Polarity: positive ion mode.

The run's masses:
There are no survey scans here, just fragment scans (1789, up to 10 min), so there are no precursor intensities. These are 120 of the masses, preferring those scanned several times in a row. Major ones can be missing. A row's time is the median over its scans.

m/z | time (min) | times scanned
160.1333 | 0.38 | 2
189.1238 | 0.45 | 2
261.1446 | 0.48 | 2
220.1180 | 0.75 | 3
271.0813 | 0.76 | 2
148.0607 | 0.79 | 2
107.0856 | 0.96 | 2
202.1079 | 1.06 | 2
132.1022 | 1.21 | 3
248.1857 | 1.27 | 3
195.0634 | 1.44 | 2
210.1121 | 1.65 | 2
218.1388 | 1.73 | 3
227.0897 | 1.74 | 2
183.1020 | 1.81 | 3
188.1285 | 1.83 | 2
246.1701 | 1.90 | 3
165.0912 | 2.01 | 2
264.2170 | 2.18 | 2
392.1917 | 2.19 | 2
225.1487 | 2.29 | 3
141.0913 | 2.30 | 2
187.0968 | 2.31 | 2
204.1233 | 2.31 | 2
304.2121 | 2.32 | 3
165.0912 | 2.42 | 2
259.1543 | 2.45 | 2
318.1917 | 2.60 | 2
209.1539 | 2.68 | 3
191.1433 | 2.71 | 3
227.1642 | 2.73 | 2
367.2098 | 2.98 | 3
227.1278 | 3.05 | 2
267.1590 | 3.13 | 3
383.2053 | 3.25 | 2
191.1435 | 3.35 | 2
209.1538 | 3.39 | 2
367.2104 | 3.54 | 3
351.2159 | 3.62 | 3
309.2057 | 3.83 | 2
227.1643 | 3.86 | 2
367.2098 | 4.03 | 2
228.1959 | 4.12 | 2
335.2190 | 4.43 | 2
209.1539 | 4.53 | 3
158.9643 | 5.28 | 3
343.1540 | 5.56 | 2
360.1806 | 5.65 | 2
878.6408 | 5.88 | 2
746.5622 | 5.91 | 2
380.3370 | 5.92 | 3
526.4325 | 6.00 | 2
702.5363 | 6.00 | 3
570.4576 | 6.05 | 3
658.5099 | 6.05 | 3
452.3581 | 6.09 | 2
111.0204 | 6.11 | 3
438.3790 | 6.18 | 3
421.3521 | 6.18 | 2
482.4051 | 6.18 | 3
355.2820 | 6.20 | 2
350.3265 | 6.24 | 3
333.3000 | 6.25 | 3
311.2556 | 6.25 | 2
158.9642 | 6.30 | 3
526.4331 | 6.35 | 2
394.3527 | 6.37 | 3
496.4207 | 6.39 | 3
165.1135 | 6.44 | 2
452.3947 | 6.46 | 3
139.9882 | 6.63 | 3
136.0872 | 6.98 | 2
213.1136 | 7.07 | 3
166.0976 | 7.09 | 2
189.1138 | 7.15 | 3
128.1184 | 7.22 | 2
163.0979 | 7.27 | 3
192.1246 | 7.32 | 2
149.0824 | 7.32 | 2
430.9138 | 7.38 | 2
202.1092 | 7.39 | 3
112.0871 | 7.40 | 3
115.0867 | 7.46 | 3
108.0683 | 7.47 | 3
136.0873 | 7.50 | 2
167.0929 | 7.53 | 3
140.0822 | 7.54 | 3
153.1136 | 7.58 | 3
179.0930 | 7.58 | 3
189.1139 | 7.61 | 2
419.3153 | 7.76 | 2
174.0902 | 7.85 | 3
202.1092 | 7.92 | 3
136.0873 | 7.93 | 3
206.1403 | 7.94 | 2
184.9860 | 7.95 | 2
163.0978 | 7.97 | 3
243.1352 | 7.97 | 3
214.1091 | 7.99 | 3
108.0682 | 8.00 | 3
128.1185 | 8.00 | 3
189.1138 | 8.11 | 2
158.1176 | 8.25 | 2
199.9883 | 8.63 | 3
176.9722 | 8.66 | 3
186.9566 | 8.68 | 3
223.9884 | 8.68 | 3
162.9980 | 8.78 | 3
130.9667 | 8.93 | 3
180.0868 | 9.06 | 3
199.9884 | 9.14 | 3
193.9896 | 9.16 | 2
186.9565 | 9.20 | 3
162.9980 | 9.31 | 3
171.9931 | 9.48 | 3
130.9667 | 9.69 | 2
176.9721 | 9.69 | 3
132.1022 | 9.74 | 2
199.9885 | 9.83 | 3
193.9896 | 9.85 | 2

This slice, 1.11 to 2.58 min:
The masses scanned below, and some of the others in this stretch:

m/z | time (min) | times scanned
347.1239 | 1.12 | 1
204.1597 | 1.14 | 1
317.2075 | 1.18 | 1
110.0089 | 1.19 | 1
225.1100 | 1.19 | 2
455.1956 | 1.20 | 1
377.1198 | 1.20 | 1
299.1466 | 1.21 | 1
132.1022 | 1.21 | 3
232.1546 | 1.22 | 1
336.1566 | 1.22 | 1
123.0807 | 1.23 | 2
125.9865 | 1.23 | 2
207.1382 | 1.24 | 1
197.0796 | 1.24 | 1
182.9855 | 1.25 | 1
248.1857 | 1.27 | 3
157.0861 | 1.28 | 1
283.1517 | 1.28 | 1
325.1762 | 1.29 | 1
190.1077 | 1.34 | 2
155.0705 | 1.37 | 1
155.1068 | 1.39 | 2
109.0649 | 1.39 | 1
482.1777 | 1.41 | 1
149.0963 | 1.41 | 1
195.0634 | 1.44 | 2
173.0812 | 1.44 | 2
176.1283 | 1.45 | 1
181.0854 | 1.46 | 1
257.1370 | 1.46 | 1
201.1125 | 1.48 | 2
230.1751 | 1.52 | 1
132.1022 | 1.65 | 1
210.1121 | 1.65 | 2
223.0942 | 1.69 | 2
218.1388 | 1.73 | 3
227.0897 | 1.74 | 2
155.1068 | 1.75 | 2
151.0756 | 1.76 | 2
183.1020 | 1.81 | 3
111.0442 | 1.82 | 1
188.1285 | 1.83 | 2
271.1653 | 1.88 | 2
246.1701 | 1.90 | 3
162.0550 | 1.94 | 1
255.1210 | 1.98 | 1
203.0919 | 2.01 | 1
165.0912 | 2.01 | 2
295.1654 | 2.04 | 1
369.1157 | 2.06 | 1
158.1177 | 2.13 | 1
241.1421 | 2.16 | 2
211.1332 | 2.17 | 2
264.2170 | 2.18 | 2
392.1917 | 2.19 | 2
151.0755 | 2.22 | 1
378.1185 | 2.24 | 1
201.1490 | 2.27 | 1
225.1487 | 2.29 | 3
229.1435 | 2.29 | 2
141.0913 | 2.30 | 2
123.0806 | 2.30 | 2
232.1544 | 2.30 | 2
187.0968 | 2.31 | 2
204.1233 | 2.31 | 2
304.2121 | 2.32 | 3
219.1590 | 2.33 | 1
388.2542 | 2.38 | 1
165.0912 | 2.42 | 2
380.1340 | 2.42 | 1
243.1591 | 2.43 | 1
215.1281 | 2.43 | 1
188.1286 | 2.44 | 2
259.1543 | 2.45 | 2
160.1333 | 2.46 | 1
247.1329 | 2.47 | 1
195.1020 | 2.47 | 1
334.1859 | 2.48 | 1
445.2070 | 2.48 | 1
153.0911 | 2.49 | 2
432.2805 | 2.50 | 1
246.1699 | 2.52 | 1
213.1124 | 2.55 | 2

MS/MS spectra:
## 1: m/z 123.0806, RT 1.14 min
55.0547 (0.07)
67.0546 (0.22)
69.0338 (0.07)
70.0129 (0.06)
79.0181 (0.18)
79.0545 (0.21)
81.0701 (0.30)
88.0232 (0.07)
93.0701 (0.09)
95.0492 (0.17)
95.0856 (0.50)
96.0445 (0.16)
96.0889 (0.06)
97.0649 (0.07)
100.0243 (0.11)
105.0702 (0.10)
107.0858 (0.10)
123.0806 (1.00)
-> C8H11O+; most likely C8H10O as [M+H]+. No structure assigned.
Annotated peaks: 55.0547: C4H7+ (loss of C4H4O); 67.0546: C5H7+ (loss of C3H4O); 69.0338: C4H5O+ (loss of C4H6); 79.0181: C5H3O+ (loss of C3H8); 79.0545: C6H7+ (loss of C2H4O); 81.0701: C6H9+ (loss of C2H2O); 93.0701: C7H9+ (loss of CH2O); 95.0492: C6H7O+ (loss of C2H4); 95.0856: C7H11+ (loss of CO); 97.0649: C6H9O+ (loss of C2H2); 105.0702: C8H9+ (loss of H2O); 123.0806: C8H11O+ (precursor)

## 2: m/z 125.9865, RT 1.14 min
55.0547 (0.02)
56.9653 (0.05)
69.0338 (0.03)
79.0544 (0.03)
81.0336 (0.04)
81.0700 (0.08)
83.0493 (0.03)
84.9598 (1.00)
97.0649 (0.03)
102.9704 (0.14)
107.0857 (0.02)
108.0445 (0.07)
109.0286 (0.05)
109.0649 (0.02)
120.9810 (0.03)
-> Probably not a sample metabolite as such: calcium adduct ion, CaC3H4NO2+.

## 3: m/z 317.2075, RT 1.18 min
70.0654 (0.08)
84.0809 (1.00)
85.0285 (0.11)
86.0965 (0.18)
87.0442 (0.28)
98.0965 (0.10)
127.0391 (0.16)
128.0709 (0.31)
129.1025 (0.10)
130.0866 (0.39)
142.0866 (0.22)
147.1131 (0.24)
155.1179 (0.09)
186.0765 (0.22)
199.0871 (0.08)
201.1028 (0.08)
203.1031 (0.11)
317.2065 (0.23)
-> C15H29N2O5+; most likely C15H28N2O5 as [M+H]+. No structure assigned. This scan alone may not settle the call.
Annotated peaks: 70.0654: C4H8N+; 84.0809: C5H10N+; 85.0285: C4H5O2+; 86.0965: C5H12N+; 87.0442: C4H7O2+; 98.0965: C6H12N+; 127.0391: C6H7O3+; 128.0709: C6H10NO2+; 129.1025: C6H13N2O+; 130.0866: C6H12NO2+; 142.0866: C7H12NO2+; 147.1131: C6H15N2O2+; 155.1179: C8H15N2O+; 186.0765: C8H12NO4+; 201.1028: C12H13N2O+; 203.1031: C8H15N2O4+; 317.2065: C15H29N2O5+ (precursor)

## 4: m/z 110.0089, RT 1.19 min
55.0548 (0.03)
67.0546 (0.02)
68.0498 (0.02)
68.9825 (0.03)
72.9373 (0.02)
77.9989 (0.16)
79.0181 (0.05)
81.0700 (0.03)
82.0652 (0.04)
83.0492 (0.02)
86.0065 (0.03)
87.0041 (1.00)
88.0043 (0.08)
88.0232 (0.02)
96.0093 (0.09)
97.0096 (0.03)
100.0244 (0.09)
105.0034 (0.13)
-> Probably not a sample metabolite as such: magnesium adduct ion, MgC3H4NO2+.

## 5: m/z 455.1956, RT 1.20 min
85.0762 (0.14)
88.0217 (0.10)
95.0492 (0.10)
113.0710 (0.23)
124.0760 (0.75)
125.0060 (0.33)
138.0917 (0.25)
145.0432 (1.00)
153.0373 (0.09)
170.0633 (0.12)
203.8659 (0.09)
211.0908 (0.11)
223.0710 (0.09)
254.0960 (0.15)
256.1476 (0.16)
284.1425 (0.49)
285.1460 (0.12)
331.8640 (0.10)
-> Low-mass fragments fit 138.0917 C8H12NO+, 124.0760 C7H10NO+, 113.0710 C5H9N2O+, 95.0492 C6H7O+, 85.0762 C4H9N2+. Tentative formulas, best first: C20H31N4O6S+ 0.12.

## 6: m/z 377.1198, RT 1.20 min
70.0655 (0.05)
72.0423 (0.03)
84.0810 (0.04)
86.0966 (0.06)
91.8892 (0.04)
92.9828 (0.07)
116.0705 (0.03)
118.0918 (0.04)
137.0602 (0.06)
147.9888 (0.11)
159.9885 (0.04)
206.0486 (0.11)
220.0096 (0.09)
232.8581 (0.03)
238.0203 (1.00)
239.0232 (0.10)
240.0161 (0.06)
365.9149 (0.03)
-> Low-mass fragments fit 137.0602 C8H9O2+, 86.0966 C5H12N+, 70.0655 C4H8N+. Tentative formulas, best first: C15H25N2O5S2+ 0.13.

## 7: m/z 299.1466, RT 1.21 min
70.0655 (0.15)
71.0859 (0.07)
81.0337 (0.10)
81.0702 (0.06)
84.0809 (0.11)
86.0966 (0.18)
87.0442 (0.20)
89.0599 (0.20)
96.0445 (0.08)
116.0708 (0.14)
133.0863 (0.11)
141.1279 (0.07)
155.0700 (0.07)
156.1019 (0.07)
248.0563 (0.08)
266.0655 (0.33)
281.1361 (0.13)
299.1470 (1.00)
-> Neutral losses: H2O to 281.1361. Low-mass fragments fit 156.1019 C8H14NO2+, 141.1279 C9H17O+, 133.0863 C6H13O3+, 116.0708 C5H10NO2+, 96.0445 C5H6NO+, 89.0599 C4H9O2+, 87.0442 C4H7O2+, 86.0966 C5H12N+, 84.0809 C5H10N+, 81.0702 C6H9+, 81.0337 C5H5O+, 71.0859 C5H11+, 70.0655 C4H8N+.

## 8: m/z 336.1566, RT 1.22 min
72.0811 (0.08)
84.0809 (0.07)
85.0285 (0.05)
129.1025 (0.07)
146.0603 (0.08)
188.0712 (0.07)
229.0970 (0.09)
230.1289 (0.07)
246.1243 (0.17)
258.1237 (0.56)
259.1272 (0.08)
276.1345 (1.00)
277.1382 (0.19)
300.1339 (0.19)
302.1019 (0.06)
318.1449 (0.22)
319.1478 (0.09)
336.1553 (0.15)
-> C16H22N3O5+; most likely C16H21N3O5 as [M+H]+. No structure assigned. This scan alone may not settle the call.
Annotated peaks: 72.0811: C4H10N+; 84.0809: C5H10N+; 85.0285: C4H5O2+; 129.1025: C6H13N2O+; 146.0603: C9H8NO+; 188.0712: C11H10NO2+; 229.0970: C13H13N2O2+; 230.1289: C13H16N3O+; 246.1243: C13H16N3O2+ (loss of C3H6O3); 258.1237: C14H16N3O2+ (loss of C2H6O3); 276.1345: C14H18N3O3+ (loss of C2H4O2); 300.1339: C16H18N3O3+ (loss of 2 H2O); 318.1449: C16H20N3O4+ (loss of H2O); 336.1553: C16H22N3O5+ (precursor)

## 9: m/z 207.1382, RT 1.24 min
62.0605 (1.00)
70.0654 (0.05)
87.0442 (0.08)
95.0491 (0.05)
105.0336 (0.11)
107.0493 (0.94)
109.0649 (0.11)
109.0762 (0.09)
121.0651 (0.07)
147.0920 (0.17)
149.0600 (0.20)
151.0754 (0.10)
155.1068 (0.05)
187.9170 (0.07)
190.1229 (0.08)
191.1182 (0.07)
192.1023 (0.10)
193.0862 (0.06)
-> Best ion formula, uncertain: C13H19O2+.
Annotated peaks: 87.0442: C4H7O2+; 95.0491: C6H7O+; 105.0336: C7H5O+; 107.0493: C7H7O+; 109.0649: C7H9O+ (loss of C6H10O); 121.0651: C8H9O+ (loss of C5H10O); 149.0600: C9H9O2+ (loss of C4H10); 151.0754: C9H11O2+ (loss of C4H8); 155.1068: C9H15O2+ (loss of C4H4)

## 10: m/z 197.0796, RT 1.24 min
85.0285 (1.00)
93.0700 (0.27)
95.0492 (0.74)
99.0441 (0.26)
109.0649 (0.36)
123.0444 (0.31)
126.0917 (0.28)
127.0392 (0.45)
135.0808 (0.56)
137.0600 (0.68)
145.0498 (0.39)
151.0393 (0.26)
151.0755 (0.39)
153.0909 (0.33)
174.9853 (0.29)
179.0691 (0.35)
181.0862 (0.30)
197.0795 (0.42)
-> Neutral losses: H2O to 179.0691, CO2 to 153.0909. Low-mass fragments fit 145.0498 C6H9O4+, 137.0600 C8H9O2+, 135.0808 C9H11O+, 127.0392 C6H7O3+, 123.0444 C7H7O2+, 109.0649 C7H9O+, 99.0441 C5H7O2+, 95.0492 C6H7O+, 93.0700 C7H9+, 85.0285 C4H5O2+.

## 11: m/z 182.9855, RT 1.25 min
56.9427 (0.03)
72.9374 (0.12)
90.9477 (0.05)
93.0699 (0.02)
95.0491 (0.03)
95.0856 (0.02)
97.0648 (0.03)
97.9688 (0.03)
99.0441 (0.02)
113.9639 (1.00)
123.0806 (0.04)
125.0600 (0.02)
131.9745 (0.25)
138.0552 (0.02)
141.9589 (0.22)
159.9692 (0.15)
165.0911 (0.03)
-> Likely inorganic or metal-containing ion.

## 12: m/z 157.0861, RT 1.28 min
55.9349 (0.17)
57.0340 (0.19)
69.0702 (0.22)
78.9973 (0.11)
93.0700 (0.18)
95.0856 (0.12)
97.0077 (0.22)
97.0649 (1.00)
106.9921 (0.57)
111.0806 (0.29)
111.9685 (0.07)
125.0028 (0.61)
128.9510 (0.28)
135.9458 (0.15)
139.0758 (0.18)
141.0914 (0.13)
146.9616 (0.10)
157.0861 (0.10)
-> C8H13O3+; most likely C8H12O3 as [M+H]+. No structure assigned.

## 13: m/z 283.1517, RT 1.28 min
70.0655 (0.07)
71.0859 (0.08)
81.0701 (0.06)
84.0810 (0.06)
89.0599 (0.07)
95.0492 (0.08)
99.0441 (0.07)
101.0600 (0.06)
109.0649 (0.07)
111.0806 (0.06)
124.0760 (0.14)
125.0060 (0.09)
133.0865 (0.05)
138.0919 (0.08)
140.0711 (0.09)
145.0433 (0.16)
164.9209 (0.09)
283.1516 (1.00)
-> Low-mass fragments fit 138.0919 C8H12NO+, 133.0865 C6H13O3+, 124.0760 C7H10NO+, 111.0806 C7H11O+, 101.0600 C5H9O2+, 99.0441 C5H7O2+, 89.0599 C4H9O2+, 84.0810 C5H10N+, 81.0701 C6H9+, 71.0859 C5H11+, 70.0655 C4H8N+.

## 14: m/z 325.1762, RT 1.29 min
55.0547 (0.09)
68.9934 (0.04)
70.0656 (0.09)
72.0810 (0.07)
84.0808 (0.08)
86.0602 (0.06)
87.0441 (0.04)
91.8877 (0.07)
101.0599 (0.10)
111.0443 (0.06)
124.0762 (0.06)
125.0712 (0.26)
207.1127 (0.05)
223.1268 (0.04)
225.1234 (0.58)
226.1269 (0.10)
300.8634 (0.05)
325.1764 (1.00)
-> Best ion formula, uncertain: C16H25N2O5+. This scan alone may not settle the call.
Annotated peaks: 55.0547: C4H7+; 70.0656: C4H8N+; 72.0810: C4H10N+; 84.0808: C5H10N+; 86.0602: C4H8NO+; 87.0441: C4H7O2+; 101.0599: C5H9O2+; 111.0443: C6H7O2+; 124.0762: C7H10NO+; 125.0712: C6H9N2O+; 207.1127: C11H15N2O2+; 225.1234: C11H17N2O3+; 325.1764: C16H25N2O5+ (precursor)

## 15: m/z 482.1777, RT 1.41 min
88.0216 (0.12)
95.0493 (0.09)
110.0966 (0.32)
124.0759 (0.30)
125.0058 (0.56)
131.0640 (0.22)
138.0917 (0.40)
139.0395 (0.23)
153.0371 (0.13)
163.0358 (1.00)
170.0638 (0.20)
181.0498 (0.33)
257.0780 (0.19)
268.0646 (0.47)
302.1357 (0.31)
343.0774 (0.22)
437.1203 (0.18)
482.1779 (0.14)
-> Neutral losses: C2H7N to 437.1203. Low-mass fragments fit 139.0395 C7H7O3+, 138.0917 C8H12NO+, 124.0759 C7H10NO+, 110.0966 C7H12N+, 95.0493 C6H7O+. Tentative formulas, best first: C22H32N3O5S2+ 0.39.

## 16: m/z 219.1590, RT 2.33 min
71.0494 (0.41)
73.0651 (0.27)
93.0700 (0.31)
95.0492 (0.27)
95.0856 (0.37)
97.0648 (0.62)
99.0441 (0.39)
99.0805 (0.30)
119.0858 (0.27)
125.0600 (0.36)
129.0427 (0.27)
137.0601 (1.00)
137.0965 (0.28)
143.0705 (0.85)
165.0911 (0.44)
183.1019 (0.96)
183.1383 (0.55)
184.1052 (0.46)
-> C11H23O4+; most likely C11H22O4 as [M+H]+. No structure assigned.
Annotated peaks: 71.0494: C4H7O+; 73.0651: C4H9O+; 93.0700: C7H9+; 95.0492: C6H7O+; 95.0856: C7H11+; 97.0648: C6H9O+; 99.0441: C5H7O2+; 99.0805: C6H11O+; 119.0858: C9H11+; 137.0965: C9H13O+; 183.1383: C11H19O2+ (loss of 2 H2O)

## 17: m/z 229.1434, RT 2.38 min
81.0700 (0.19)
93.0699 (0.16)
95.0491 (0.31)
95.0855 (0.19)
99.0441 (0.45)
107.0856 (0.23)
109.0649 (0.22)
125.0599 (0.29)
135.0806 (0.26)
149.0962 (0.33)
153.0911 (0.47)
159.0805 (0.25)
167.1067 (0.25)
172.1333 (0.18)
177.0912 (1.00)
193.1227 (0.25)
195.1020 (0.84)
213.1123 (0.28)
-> C12H21O4+; most likely C12H20O4 as [M+H]+. No structure assigned.
Annotated peaks: 81.0700: C6H9+; 93.0699: C7H9+; 95.0491: C6H7O+; 95.0855: C7H11+; 99.0441: C5H7O2+; 107.0856: C8H11+; 109.0649: C7H9O+; 125.0599: C7H9O2+; 135.0806: C9H11O+; 149.0962: C10H13O+; 153.0911: C9H13O2+ (loss of C3H8O2); 159.0805: C11H11O+; 167.1067: C10H15O2+ (loss of C2H6O2); 177.0912: C11H13O2+; 193.1227: C12H17O2+ (loss of 2 H2O); 195.1020: C11H15O3+; 213.1123: C11H17O4+ (loss of CH4)

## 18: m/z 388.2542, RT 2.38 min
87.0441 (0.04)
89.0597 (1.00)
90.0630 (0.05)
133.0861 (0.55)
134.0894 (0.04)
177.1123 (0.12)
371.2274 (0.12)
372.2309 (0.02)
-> [M+NH4]+ of C16H34O9: Octaethylene glycol, OCCOCCOCCOCCOCCOCCOCCOCCO. Class: Organooxygen compounds.
Ranked candidates for C16H34O9 [M+NH4]+: Octaethylene glycol, OCCOCCOCCOCCOCCOCCOCCOCCO, p=0.90; none of these, p=0.10
Annotated peaks: 87.0441: C4H7O2+; 89.0597: C4H9O2+ (*CCOCCO); 133.0861: C6H13O3+ (*CCOCCOCCO); 177.1123: C8H17O4+ (*CCOCCOCCOCCO); 371.2274: C16H35O9+ (loss of NH3)

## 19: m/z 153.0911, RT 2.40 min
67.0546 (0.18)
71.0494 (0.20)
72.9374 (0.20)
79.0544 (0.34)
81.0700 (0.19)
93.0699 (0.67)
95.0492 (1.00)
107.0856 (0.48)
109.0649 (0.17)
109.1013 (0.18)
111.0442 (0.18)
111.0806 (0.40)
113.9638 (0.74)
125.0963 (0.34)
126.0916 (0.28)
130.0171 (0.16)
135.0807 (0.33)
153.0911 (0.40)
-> Composition C9H13O2+; not identified further.
Annotated peaks: 67.0546: C5H7+ (loss of C4H6O2); 71.0494: C4H7O+ (loss of C5H6O); 79.0544: C6H7+ (loss of C3H6O2); 81.0700: C6H9+ (loss of C3H4O2); 93.0699: C7H9+ (loss of C2H4O2); 95.0492: C6H7O+ (loss of C3H6O); 107.0856: C8H11+ (loss of CH2O2); 109.0649: C7H9O+ (loss of C2H4O); 109.1013: C8H13+ (loss of CO2); 111.0442: C6H7O2+ (loss of C3H6); 111.0806: C7H11O+ (loss of C2H2O); 125.0963: C8H13O+ (loss of CO); 135.0807: C9H11O+ (loss of H2O); 153.0911: C9H13O2+ (precursor)

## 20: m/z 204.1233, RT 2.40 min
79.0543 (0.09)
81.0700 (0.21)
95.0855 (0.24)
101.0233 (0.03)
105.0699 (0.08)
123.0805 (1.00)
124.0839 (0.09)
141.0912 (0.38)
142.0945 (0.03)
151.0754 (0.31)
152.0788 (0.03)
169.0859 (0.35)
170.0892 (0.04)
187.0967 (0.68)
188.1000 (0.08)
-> Composition C9H18NO4+; not identified further.
Annotated peaks: 79.0543: C6H7+; 81.0700: C6H9+; 95.0855: C7H11+; 105.0699: C8H9+; 123.0805: C8H11O+; 141.0912: C8H13O2+ (loss of CH5NO2); 151.0754: C9H11O2+ (loss of 2 H2O + NH3); 169.0859: C9H13O3+ (loss of H2O + NH3); 187.0967: C9H15O4+ (loss of NH3)

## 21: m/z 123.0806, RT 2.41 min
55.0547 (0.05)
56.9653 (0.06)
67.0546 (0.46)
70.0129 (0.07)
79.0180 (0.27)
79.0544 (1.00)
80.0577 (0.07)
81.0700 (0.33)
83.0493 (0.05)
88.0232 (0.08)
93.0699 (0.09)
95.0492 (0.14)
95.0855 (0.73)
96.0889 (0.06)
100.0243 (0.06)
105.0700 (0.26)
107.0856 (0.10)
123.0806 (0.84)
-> Composition C8H11O+; not identified further.
Annotated peaks: 55.0547: C4H7+ (loss of C4H4O); 67.0546: C5H7+ (loss of C3H4O); 79.0180: C5H3O+ (loss of C3H8); 79.0544: C6H7+ (loss of C2H4O); 81.0700: C6H9+ (loss of C2H2O); 83.0493: C5H7O+ (loss of C3H4); 93.0699: C7H9+ (loss of CH2O); 95.0492: C6H7O+ (loss of C2H4); 95.0855: C7H11+ (loss of CO); 105.0700: C8H9+ (loss of H2O); 123.0806: C8H11O+ (precursor)

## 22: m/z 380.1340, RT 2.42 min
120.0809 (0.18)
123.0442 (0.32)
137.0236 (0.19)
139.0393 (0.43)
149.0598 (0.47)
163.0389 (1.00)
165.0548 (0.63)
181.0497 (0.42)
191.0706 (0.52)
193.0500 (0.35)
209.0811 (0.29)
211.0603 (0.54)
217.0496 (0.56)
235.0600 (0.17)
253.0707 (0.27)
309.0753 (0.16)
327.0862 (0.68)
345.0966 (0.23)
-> C18H22NO8+; most likely C18H18O8 as [M+NH4]+. No structure assigned.
Annotated peaks: 123.0442: C7H7O2+; 137.0236: C7H5O3+; 139.0393: C7H7O3+; 149.0598: C9H9O2+; 163.0389: C9H7O3+; 165.0548: C9H9O3+; 181.0497: C9H9O4+; 191.0706: C11H11O3+; 193.0500: C10H9O4+; 209.0811: C11H13O4+; 211.0603: C10H11O5+; 217.0496: C12H9O4+; 235.0600: C12H11O5+; 253.0707: C12H13O6+; 309.0753: C18H13O5+; 327.0862: C18H15O6+ (loss of 2 H2O + NH3); 345.0966: C18H17O7+ (loss of H2O + NH3)

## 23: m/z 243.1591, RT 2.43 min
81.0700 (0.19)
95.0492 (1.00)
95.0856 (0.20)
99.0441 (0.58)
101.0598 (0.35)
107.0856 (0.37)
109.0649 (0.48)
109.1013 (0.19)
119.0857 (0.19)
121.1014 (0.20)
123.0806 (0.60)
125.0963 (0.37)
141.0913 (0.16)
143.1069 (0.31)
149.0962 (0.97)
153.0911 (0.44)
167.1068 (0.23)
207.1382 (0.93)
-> Composition C13H23O4+; not identified further.
Annotated peaks: 81.0700: C6H9+; 95.0492: C6H7O+; 95.0856: C7H11+; 99.0441: C5H7O2+; 101.0598: C5H9O2+; 107.0856: C8H11+; 109.0649: C7H9O+; 109.1013: C8H13+; 119.0857: C9H11+; 121.1014: C9H13+; 123.0806: C8H11O+; 125.0963: C8H13O+; 141.0913: C8H13O2+; 143.1069: C8H15O2+; 149.0962: C10H13O+; 153.0911: C9H13O2+ (loss of C4H10O2); 167.1068: C10H15O2+ (loss of C3H8O2); 207.1382: C13H19O2+ (loss of 2 H2O)

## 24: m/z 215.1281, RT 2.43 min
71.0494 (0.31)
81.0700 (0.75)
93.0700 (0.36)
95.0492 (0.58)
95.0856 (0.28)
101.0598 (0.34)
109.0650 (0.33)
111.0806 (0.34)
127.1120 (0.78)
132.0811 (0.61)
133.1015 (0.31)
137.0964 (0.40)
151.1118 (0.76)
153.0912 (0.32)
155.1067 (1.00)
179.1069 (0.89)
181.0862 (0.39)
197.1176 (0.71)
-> Composition C11H19O4+; not identified further.
Annotated peaks: 71.0494: C4H7O+; 81.0700: C6H9+; 93.0700: C7H9+; 95.0492: C6H7O+; 95.0856: C7H11+; 101.0598: C5H9O2+; 109.0650: C7H9O+; 111.0806: C7H11O+; 127.1120: C8H15O+ (loss of C3H4O3); 133.1015: C10H13+; 137.0964: C9H13O+ (loss of C2H6O3); 151.1118: C10H15O+ (loss of CH2O2 + H2O); 153.0912: C9H13O2+ (loss of C2H6O2); 155.1067: C9H15O2+ (loss of C2H4O2); 179.1069: C11H15O2+ (loss of 2 H2O); 181.0862: C10H13O3+; 197.1176: C11H17O3+ (loss of H2O)

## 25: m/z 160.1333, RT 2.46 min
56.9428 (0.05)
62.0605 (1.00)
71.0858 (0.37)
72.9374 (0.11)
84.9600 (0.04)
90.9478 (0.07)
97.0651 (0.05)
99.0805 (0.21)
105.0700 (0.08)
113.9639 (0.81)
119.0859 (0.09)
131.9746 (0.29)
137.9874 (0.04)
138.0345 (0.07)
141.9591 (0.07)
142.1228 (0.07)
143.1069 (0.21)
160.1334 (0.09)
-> Composition C8H18NO2+; not identified further. Class: Organonitrogen compounds.
Annotated peaks: 62.0605: C2H8NO+ (loss of C6H10O); 71.0858: C5H11+ (loss of C3H7NO2); 97.0651: C6H9O+; 99.0805: C6H11O+ (loss of C2H7NO); 142.1228: C8H16NO+ (loss of H2O); 143.1069: C8H15O2+ (loss of NH3); 160.1334: C8H18NO2+ (precursor)

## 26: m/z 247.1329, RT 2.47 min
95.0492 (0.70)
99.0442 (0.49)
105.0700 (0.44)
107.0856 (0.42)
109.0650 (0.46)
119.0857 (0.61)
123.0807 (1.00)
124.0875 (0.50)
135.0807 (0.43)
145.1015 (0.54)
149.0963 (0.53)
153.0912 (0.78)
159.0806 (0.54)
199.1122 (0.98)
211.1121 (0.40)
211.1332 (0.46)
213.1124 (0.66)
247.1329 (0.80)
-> Composition C15H19O3+; not identified further.
Annotated peaks: 95.0492: C6H7O+; 99.0442: C5H7O2+; 105.0700: C8H9+; 107.0856: C8H11+; 109.0650: C7H9O+; 119.0857: C9H11+; 123.0807: C8H11O+; 135.0807: C9H11O+; 145.1015: C11H13+; 149.0963: C10H13O+ (loss of C5H6O2); 153.0912: C9H13O2+ (loss of C6H6O); 159.0806: C11H11O+ (loss of C4H8O2); 199.1122: C14H15O+ (loss of CH4O2); 211.1121: C15H15O+ (loss of 2 H2O); 247.1329: C15H19O3+ (precursor)

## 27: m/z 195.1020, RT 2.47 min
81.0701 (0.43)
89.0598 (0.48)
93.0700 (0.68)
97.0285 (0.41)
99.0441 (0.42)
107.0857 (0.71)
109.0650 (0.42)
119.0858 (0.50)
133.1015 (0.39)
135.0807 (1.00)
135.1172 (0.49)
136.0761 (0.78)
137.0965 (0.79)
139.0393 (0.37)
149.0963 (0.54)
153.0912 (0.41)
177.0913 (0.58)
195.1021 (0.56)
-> Composition C11H15O3+; not identified further.
Annotated peaks: 81.0701: C6H9+; 93.0700: C7H9+; 97.0285: C5H5O2+ (loss of C6H10O); 99.0441: C5H7O2+ (loss of C6H8O); 107.0857: C8H11+ (loss of C3H4O3); 109.0650: C7H9O+ (loss of C4H6O2); 119.0858: C9H11+ (loss of C2H4O3); 133.1015: C10H13+ (loss of CH2O3); 135.0807: C9H11O+ (loss of C2H4O2); 137.0965: C9H13O+ (loss of C2H2O2); 139.0393: C7H7O3+ (loss of C4H8); 149.0963: C10H13O+ (loss of CH2O2); 153.0912: C9H13O2+ (loss of C2H2O); 177.0913: C11H13O2+ (loss of H2O); 195.1021: C11H15O3+ (precursor)

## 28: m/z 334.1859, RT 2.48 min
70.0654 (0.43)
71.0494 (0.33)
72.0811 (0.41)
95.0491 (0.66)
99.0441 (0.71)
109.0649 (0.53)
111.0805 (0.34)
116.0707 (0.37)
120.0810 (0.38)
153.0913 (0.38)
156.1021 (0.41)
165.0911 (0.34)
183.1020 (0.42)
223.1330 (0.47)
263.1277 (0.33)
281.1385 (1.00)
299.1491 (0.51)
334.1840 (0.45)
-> Composition C15H28NO7+; not identified further.
Annotated peaks: 71.0494: C4H7O+; 95.0491: C6H7O+; 99.0441: C5H7O2+; 109.0649: C7H9O+; 111.0805: C7H11O+; 153.0913: C9H13O2+; 156.1021: C8H14NO2+; 165.0911: C10H13O2+; 183.1020: C10H15O3+; 223.1330: C13H19O3+; 263.1277: C15H19O4+; 281.1385: C15H21O5+ (loss of 2 H2O + NH3); 299.1491: C15H23O6+ (loss of H2O + NH3); 334.1840: C15H28NO7+ (precursor)

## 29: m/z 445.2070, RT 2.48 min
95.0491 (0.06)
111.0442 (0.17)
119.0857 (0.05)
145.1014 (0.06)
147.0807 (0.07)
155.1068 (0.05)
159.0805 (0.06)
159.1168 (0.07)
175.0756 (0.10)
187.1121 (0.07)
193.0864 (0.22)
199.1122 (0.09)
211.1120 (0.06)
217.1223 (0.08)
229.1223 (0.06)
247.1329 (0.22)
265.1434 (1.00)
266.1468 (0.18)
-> C21H32O10, [M+H]+, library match (level 2). SMILES CC(C=CC1(O)C2(C)COC1(C)CC(OC1OC(CO)C(O)C(O)C1O)C2)=CC(=O)O A positional isomer or stereoisomer could give the same spectrum. Belongs to Lipids and lipid-like molecules / Prenol lipids.
Annotated peaks: 95.0491: C6H7O+; 111.0442: C6H7O2+; 119.0857: C9H11+; 145.1014: C11H13+; 147.0807: C10H11O+; 159.0805: C11H11O+; 159.1168: C12H15+; 175.0756: C11H11O2+; 187.1121: C13H15O+; 193.0864: C11H13O3+; 199.1122: C14H15O+; 211.1120: C15H15O+; 217.1223: C14H17O2+; 229.1223: C15H17O2+; 247.1329: C15H19O3+; 265.1434: C15H21O4+

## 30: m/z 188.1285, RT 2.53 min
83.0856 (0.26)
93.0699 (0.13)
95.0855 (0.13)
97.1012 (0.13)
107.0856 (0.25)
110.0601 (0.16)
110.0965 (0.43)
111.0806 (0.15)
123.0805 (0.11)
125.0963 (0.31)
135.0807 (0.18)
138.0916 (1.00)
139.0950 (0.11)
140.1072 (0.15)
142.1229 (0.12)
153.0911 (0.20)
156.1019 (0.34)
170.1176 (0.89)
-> C9H18NO3+; most likely C9H17NO3 as [M+H]+. No structure assigned.
Annotated peaks: 83.0856: C6H11+; 93.0699: C7H9+; 95.0855: C7H11+ (loss of C2H7NO3); 97.1012: C7H13+ (loss of C2H5NO3); 107.0856: C8H11+; 110.0601: C6H8NO+; 110.0965: C7H12N+ (loss of C2H6O3); 111.0806: C7H11O+ (loss of C2H7NO2); 123.0805: C8H11O+; 125.0963: C8H13O+ (loss of CH5NO2); 135.0807: C9H11O+ (loss of 2 H2O + NH3); 138.0916: C8H12NO+; 140.1072: C8H14NO+ (loss of CH4O2); 142.1229: C8H16NO+ (loss of CH2O2); 153.0911: C9H13O2+ (loss of H2O + NH3); 156.1019: C8H14NO2+ (loss of CH4O); 170.1176: C9H16NO2+ (loss of H2O)

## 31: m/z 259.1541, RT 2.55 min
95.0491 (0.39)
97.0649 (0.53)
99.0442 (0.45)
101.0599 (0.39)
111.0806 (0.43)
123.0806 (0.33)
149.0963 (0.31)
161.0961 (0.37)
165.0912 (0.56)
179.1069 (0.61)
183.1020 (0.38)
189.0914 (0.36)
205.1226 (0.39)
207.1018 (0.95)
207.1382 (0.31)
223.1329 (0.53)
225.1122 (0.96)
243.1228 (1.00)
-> Best ion formula, uncertain: C13H23O5+. This ion alone may not settle the call.
Annotated peaks: 95.0491: C6H7O+; 97.0649: C6H9O+; 99.0442: C5H7O2+; 101.0599: C5H9O2+; 111.0806: C7H11O+; 123.0806: C8H11O+; 149.0963: C10H13O+; 161.0961: C11H13O+; 165.0912: C10H13O2+; 179.1069: C11H15O2+; 183.1020: C10H15O3+ (loss of C3H8O2); 189.0914: C12H13O2+; 205.1226: C13H17O2+ (loss of 3 H2O); 207.1018: C12H15O3+; 223.1329: C13H19O3+ (loss of 2 H2O); 225.1122: C12H17O4+; 243.1228: C12H19O5+ (loss of CH4)

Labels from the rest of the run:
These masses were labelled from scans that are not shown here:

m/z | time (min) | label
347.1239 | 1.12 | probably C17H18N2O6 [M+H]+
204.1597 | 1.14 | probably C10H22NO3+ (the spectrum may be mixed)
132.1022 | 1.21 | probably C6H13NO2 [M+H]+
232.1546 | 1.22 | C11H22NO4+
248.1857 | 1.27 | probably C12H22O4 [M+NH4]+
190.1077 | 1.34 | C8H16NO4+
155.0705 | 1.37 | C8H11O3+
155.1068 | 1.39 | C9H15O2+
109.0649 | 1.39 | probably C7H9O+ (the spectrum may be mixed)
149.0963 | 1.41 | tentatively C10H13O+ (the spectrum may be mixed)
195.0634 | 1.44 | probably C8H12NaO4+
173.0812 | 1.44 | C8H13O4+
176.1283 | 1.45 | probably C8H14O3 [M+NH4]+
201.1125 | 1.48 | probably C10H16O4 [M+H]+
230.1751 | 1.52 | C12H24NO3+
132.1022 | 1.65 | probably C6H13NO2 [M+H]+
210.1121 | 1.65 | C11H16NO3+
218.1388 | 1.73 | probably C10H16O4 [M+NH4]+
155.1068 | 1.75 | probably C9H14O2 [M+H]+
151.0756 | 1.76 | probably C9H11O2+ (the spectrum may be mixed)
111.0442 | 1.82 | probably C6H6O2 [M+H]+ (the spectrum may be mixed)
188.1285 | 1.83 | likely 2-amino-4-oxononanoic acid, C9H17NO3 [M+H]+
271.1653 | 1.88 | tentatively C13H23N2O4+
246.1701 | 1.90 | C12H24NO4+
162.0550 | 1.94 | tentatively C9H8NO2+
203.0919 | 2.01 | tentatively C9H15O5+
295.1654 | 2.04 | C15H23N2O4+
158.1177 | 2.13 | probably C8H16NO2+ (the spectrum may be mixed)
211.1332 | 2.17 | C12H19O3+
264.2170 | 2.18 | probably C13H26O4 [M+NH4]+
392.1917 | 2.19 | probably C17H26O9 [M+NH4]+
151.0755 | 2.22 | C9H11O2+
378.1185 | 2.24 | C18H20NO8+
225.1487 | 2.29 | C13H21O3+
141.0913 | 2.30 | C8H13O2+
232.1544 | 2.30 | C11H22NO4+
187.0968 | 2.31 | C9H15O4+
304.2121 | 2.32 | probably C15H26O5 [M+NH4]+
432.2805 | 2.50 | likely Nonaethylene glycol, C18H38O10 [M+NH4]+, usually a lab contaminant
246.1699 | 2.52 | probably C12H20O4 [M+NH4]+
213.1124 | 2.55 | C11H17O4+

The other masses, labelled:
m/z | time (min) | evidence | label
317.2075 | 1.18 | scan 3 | probably C15H28N2O5 [M+H]+
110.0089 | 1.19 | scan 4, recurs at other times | probably a magnesium adduct ion (perhaps background, or a peak's tail)
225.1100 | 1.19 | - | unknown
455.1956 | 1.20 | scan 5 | unknown
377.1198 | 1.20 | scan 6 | unknown
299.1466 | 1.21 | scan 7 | unknown
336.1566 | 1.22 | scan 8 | probably C16H21N3O5 [M+H]+
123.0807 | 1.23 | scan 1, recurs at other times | probably C8H10O [M+H]+ (perhaps background, or a peak's tail)
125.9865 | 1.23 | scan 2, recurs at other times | probably a calcium adduct ion (perhaps background, or a peak's tail)
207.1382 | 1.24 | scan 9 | tentatively C13H19O2+
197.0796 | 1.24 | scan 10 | unknown
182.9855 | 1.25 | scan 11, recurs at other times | probably an inorganic or metal-containing ion (perhaps background, or a peak's tail)
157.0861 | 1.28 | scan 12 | probably C8H12O3 [M+H]+
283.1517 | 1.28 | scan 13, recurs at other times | unknown (perhaps background, or a peak's tail)
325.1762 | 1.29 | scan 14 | tentatively C16H25N2O5+
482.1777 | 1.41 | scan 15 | unknown
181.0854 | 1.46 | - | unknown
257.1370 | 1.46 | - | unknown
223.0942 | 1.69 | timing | probably [M+Na]+ of the molecule that gives 218.1388 (C10H16O4)
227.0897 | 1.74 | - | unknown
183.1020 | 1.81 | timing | probably [M+H-H2O]+ of the molecule that gives 218.1388 (C10H16O4)
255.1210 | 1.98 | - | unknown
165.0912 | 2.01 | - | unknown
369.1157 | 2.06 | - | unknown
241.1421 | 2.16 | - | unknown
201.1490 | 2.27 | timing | probably [M+H-H2O]+ of the molecule that gives 219.1590 (C11H22O4)
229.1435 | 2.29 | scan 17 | probably C12H20O4 [M+H]+
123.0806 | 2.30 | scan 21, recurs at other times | C8H11O+ (perhaps background, or a peak's tail)
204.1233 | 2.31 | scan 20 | C9H18NO4+
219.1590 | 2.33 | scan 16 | probably C11H22O4 [M+H]+
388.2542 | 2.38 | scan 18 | Octaethylene glycol, C16H34O9 [M+NH4]+, usually a lab contaminant
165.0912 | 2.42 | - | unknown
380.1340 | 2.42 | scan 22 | probably C18H18O8 [M+NH4]+
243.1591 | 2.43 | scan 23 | C13H23O4+
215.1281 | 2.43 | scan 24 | C11H19O4+
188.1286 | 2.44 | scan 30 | probably C9H17NO3 [M+H]+
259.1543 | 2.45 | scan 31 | tentatively C13H23O5+
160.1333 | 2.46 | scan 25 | C8H18NO2+
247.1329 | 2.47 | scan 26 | C15H19O3+
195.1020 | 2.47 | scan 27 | C11H15O3+
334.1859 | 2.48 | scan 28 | C15H28NO7+
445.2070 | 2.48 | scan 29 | putatively CC(C=CC1(O)C2(C)COC1(C)CC(OC1OC(CO)C(O)C(O)C1O)C2)=CC(=O)O or an isomer, C21H32O10 [M+H]+
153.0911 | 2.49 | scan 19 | C9H13O2+

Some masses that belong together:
- At 1.73 min, 3 masses probably come from one molecule, C10H16O4: 218.1388 [M+NH4]+, 223.0942 [M+Na]+ and 183.1020 [M+H-H2O]+.
- At 2.33 min, 2 masses probably come from one molecule, C11H22O4: 219.1590 [M+H]+ and 201.1490 [M+H-H2O]+.